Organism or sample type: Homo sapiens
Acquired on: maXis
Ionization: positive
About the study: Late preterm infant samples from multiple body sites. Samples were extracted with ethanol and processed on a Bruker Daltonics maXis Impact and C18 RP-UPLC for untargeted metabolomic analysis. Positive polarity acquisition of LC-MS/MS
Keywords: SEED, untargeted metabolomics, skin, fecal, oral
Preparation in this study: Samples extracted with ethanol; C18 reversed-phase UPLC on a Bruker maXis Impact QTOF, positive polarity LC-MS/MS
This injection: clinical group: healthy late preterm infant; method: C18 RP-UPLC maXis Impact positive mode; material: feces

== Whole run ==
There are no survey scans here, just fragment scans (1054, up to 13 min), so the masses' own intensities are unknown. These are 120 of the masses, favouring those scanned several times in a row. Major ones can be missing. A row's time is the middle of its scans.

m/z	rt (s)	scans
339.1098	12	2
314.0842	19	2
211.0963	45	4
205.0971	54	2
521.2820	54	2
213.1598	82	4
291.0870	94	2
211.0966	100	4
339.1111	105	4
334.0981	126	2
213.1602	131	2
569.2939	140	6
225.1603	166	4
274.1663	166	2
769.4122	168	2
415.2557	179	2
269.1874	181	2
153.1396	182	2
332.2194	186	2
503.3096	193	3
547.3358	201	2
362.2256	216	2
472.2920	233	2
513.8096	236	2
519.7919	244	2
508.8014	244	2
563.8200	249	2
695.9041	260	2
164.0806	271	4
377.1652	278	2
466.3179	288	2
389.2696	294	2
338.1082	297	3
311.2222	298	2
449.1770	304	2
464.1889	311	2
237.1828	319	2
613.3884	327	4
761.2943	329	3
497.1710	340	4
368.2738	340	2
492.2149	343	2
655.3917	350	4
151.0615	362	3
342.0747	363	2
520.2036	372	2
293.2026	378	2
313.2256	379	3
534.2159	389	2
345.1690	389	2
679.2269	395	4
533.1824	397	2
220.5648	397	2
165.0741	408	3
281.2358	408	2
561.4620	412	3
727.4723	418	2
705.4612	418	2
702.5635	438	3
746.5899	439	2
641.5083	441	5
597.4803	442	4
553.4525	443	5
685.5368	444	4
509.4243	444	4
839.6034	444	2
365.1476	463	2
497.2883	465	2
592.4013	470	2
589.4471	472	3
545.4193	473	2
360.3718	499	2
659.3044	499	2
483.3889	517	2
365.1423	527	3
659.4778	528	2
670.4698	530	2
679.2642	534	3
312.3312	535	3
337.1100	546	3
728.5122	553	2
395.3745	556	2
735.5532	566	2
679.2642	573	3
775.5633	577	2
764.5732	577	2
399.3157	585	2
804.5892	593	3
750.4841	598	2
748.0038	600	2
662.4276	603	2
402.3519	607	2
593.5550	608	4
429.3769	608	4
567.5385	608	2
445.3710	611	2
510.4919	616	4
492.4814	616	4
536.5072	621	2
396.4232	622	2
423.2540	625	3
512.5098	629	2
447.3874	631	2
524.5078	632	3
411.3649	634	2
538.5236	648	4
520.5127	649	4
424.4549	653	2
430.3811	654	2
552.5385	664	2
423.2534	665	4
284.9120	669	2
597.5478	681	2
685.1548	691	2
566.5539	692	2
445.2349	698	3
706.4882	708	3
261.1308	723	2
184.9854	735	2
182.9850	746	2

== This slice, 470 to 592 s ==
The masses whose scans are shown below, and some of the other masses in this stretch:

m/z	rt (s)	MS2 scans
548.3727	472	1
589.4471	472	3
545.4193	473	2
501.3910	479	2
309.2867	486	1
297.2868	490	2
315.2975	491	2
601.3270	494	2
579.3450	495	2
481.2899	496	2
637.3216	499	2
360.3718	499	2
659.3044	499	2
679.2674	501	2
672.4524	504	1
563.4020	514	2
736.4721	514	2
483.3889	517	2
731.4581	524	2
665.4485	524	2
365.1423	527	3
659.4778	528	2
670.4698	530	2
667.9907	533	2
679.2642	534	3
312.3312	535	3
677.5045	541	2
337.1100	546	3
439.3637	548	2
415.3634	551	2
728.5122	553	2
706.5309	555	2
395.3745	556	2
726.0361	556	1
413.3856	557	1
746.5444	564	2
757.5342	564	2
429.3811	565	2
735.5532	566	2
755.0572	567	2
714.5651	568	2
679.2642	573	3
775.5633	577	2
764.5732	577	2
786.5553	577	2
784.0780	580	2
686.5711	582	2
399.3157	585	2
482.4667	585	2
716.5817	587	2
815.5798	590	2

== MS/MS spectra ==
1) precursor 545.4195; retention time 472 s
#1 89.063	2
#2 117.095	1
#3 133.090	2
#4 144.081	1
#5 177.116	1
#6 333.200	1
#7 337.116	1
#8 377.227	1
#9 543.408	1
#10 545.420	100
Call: Tentative composition C32H58NaO5+. Another ion of the same compound would help confirm this.

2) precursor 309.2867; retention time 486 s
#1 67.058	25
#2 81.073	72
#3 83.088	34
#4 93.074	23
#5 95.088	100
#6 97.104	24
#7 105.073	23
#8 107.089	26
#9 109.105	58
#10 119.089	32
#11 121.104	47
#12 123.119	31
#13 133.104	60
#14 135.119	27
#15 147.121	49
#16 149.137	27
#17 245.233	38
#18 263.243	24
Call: Mass differences fit C2H6O to 263.243.

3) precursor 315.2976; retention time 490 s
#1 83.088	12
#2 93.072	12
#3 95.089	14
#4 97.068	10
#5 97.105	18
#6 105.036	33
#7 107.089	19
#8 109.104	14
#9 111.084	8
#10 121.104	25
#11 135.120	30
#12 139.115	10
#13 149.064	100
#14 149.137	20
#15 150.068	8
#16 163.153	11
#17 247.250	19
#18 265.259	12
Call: By mass alone: 93.072 C7H9+.

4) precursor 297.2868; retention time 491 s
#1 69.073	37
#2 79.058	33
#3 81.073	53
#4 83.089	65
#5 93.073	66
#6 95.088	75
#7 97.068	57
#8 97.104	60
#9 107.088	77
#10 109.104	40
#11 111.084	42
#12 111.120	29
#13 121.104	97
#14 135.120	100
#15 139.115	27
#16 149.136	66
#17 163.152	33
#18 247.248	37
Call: No annotation.

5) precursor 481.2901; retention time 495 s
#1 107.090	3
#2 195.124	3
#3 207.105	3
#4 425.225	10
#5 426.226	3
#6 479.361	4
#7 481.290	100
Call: Tentative composition C32H37N2O2+. A better scan would help confirm this. Confidence 0.71.
Peak formulas, by exact mass:
- 481.290 C32H37N2O2+ precursor
- 425.225 C28H29N2O2+ (loss of C4H8)
Ranked candidates for C32H36N2O2 [M+H]+:
- 4-[4-(4-butoxyanilino)phenyl]-N-(4-butoxyphenyl)aniline, CCCCOc1ccc(Nc2ccc(-c3ccc(Nc4ccc(OCCCC)cc4)cc3)cc2)cc1 (0.06)
- CCCCn1c2cc3c(=O)c4c(C)cc(C)cc4n(CCCC)c3cc2c(=O)c2c(C)cc(C)cc21 (0.05)
- 2,5,9-tributyl-12H-quinolino[2,3-b]acridine-7,14-dione, CCCCc1ccc2[nH]c3cc4c(=O)c5cc(CCCC)ccc5n(CCCC)c4cc3c(=O)c2c1 (0.03)
- other (0.86)

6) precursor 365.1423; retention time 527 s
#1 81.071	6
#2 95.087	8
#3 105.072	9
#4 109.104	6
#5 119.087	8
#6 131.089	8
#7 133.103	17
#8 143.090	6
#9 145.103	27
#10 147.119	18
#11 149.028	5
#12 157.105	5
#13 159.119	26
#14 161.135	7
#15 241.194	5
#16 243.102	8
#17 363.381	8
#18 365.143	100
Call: Tentative composition C22H21O5+. Confidence 0.64.
Peak formulas, by exact mass:
- 365.143 C22H21O5+ precursor
- 243.102 C15H15O3+
- 159.119 C12H15+
- 147.119 C11H15+
- 145.103 C11H13+
- 133.103 C10H13+
- 119.087 C9H11+
- 105.072 C8H9+
- 95.087 C7H11+
- 81.071 C6H9+

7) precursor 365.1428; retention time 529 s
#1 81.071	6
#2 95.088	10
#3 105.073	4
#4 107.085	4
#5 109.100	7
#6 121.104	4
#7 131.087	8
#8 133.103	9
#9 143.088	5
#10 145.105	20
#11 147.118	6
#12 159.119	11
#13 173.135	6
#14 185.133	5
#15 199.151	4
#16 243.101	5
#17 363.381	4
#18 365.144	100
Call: Tentative composition C22H21O5+. Confidence 0.64.
Peak formulas, by exact mass:
- 365.144 C22H21O5+ precursor
- 243.101 C15H15O3+
- 185.133 C14H17+
- 159.119 C12H15+
- 147.118 C11H15+
- 143.088 C11H11+
- 133.103 C10H13+
- 131.087 C10H11+
- 109.100 C8H13+
- 107.085 C8H11+
- 95.088 C7H11+
- 81.071 C6H9+

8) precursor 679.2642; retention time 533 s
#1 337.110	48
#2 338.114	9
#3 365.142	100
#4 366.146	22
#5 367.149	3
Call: Tentative formulas, best first: C33H43O15+ 0.25.

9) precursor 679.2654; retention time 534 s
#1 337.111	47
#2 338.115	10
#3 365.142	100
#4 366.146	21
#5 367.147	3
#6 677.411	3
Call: Tentative formulas, best first: C33H43O15+ 0.26.

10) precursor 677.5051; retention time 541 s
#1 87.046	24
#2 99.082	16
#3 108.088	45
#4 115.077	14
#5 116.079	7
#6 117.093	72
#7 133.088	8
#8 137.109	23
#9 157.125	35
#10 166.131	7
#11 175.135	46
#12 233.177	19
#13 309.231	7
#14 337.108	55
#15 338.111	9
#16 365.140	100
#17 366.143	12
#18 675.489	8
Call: Tentative composition C37H70N2NaO7+. A better scan would help confirm this. Confidence 0.67.
Peak formulas, by exact mass:
- 233.177 C12H25O4+
- 175.135 C9H19O3+
- 157.125 C9H17O2+
- 137.109 C8H13N2+
- 117.093 C6H13O2+
- 115.077 C6H11O2+
- 99.082 C6H11O+
- 87.046 C4H7O2+

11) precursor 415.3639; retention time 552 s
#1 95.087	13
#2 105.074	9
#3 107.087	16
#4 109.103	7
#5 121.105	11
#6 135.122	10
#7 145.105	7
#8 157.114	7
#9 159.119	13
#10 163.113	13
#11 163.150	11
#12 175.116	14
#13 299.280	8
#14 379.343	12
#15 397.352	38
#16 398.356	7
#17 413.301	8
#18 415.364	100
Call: Mass differences fit H2O to 397.352, 2 H2O to 379.343. By mass alone: 163.150 C12H19+, 109.103 C8H13+, 107.087 C8H11+, 95.087 C7H11+.

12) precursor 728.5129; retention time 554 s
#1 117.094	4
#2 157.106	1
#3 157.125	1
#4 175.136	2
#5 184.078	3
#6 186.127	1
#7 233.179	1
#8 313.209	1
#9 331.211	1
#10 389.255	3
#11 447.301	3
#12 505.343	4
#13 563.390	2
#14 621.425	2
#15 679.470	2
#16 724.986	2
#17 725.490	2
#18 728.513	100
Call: By mass alone: 157.125 C9H17O2+.

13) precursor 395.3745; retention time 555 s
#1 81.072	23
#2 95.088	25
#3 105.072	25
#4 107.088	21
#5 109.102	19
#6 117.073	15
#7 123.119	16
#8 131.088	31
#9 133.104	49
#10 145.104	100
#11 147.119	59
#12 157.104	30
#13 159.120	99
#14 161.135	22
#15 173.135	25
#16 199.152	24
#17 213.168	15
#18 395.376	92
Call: By mass alone: 123.119 C9H15+, 109.102 C8H13+, 107.088 C8H11+, 95.088 C7H11+, 81.072 C6H9+.

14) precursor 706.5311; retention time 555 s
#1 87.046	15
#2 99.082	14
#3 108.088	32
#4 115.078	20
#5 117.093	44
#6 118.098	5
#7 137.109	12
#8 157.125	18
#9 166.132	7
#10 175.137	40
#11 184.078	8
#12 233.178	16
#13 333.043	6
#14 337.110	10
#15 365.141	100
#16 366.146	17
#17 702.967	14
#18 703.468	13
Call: By mass alone: 157.125 C9H17O2+, 137.109 C8H13N2+, 117.093 C6H13O2+, 115.078 C6H11O2+, 87.046 C4H7O2+.

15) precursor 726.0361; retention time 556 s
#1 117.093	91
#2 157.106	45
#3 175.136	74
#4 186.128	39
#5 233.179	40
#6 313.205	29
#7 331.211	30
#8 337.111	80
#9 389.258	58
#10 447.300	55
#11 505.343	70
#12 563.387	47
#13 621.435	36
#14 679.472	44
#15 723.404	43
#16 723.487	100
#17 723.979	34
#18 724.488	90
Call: Not annotated.

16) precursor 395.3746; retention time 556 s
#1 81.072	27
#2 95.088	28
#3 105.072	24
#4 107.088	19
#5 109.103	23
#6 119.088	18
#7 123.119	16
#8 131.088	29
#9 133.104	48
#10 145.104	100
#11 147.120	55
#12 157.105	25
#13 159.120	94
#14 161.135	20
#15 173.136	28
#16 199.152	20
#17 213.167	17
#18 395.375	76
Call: By mass alone: 123.119 C9H15+, 109.103 C8H13+, 107.088 C8H11+, 95.088 C7H11+.

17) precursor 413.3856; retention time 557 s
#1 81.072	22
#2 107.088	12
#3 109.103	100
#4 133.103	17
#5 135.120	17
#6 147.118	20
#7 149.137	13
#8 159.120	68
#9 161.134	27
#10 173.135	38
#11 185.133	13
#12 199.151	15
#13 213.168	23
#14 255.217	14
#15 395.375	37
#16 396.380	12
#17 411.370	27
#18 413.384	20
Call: Mass differences fit H2O to 395.375. By mass alone: 109.103 C8H13+, 107.088 C8H11+.

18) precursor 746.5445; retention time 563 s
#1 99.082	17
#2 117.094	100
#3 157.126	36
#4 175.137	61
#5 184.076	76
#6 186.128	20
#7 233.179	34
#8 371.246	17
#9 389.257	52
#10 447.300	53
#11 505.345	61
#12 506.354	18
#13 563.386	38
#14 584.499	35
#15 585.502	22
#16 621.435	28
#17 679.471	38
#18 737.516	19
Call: Mass differences fit C6H10O5 to 584.499.

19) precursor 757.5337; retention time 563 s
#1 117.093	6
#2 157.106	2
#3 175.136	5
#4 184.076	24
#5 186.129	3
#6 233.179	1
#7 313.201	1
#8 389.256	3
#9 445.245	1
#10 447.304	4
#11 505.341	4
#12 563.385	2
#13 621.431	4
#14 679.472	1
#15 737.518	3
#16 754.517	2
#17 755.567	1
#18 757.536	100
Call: Tentative composition C42H75N2NaO6P+. Another ion of the same compound would help confirm this. Confidence 0.76.
Peak formulas, by exact mass:
- 757.536 C42H75N2NaO6P+ precursor
- 186.129 C13H16N+
- 117.093 C6H13O2+

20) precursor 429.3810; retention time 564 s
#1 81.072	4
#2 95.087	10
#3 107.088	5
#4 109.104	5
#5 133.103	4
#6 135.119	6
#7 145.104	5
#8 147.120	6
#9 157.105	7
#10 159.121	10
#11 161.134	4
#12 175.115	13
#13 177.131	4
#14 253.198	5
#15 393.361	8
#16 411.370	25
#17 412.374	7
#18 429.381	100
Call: Mass differences fit H2O to 411.370, 2 H2O to 393.361. By mass alone: 135.119 C10H15+, 109.104 C8H13+, 107.088 C8H11+, 95.087 C7H11+, 81.072 C6H9+.

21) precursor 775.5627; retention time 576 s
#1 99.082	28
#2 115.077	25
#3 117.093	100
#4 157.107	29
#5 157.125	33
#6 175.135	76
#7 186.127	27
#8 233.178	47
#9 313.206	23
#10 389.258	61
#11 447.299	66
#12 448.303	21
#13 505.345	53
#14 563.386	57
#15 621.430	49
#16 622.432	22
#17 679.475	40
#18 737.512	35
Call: By mass alone: 157.125 C9H17O2+.

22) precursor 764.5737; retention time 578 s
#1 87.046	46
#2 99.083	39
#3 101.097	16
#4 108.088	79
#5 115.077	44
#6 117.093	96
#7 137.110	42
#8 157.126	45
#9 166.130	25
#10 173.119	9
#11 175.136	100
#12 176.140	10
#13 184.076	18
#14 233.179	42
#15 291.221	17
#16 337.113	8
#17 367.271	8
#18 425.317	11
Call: By mass alone: 137.110 C8H13N2+, 87.046 C4H7O2+.

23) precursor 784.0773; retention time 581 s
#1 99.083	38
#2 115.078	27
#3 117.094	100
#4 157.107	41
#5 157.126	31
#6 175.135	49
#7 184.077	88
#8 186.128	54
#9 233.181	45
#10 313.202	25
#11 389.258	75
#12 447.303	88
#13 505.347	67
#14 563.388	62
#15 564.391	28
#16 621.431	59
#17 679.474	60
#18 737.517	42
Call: By mass alone: 99.083 C6H11O+.

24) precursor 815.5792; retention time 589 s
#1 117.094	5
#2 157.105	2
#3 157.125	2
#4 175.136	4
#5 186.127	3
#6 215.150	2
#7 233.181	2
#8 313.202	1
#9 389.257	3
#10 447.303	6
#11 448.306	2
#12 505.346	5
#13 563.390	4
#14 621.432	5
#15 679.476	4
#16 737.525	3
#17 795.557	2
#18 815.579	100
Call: By mass alone: 157.125 C9H17O2+.

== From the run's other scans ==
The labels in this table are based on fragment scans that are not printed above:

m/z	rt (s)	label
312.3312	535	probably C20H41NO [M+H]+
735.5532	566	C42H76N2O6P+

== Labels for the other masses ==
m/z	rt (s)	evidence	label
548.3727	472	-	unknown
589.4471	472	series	probably an ethoxylated polymer, one of a series with steps of C2H4O
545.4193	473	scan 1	tentatively C32H58NaO5+, in a PEG-type series, so probably a contaminant
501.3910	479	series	probably an ethoxylated polymer, one of a series with steps of C2H4O
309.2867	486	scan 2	unknown
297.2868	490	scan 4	unknown
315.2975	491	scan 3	unknown
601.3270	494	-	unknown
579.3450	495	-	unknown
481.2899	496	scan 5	tentatively C32H37N2O2+
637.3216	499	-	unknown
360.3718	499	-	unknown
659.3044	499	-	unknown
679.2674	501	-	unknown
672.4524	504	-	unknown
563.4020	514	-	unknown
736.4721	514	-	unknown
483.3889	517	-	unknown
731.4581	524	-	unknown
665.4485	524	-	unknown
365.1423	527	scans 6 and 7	tentatively C22H21O5+
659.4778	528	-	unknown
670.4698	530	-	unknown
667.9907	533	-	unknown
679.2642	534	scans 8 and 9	unknown
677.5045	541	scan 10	tentatively C37H70N2NaO7+
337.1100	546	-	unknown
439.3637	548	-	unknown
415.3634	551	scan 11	unknown
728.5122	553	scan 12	unknown
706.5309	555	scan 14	unknown
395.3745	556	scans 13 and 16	unknown
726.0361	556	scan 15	unknown
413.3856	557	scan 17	unknown
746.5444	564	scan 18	unknown
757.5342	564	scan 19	tentatively C42H75N2NaO6P+
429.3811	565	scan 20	unknown
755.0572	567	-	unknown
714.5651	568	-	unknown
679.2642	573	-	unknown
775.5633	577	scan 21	unknown
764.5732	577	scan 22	unknown
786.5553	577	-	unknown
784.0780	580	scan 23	unknown
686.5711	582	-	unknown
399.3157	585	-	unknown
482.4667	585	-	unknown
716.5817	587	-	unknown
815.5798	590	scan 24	unknown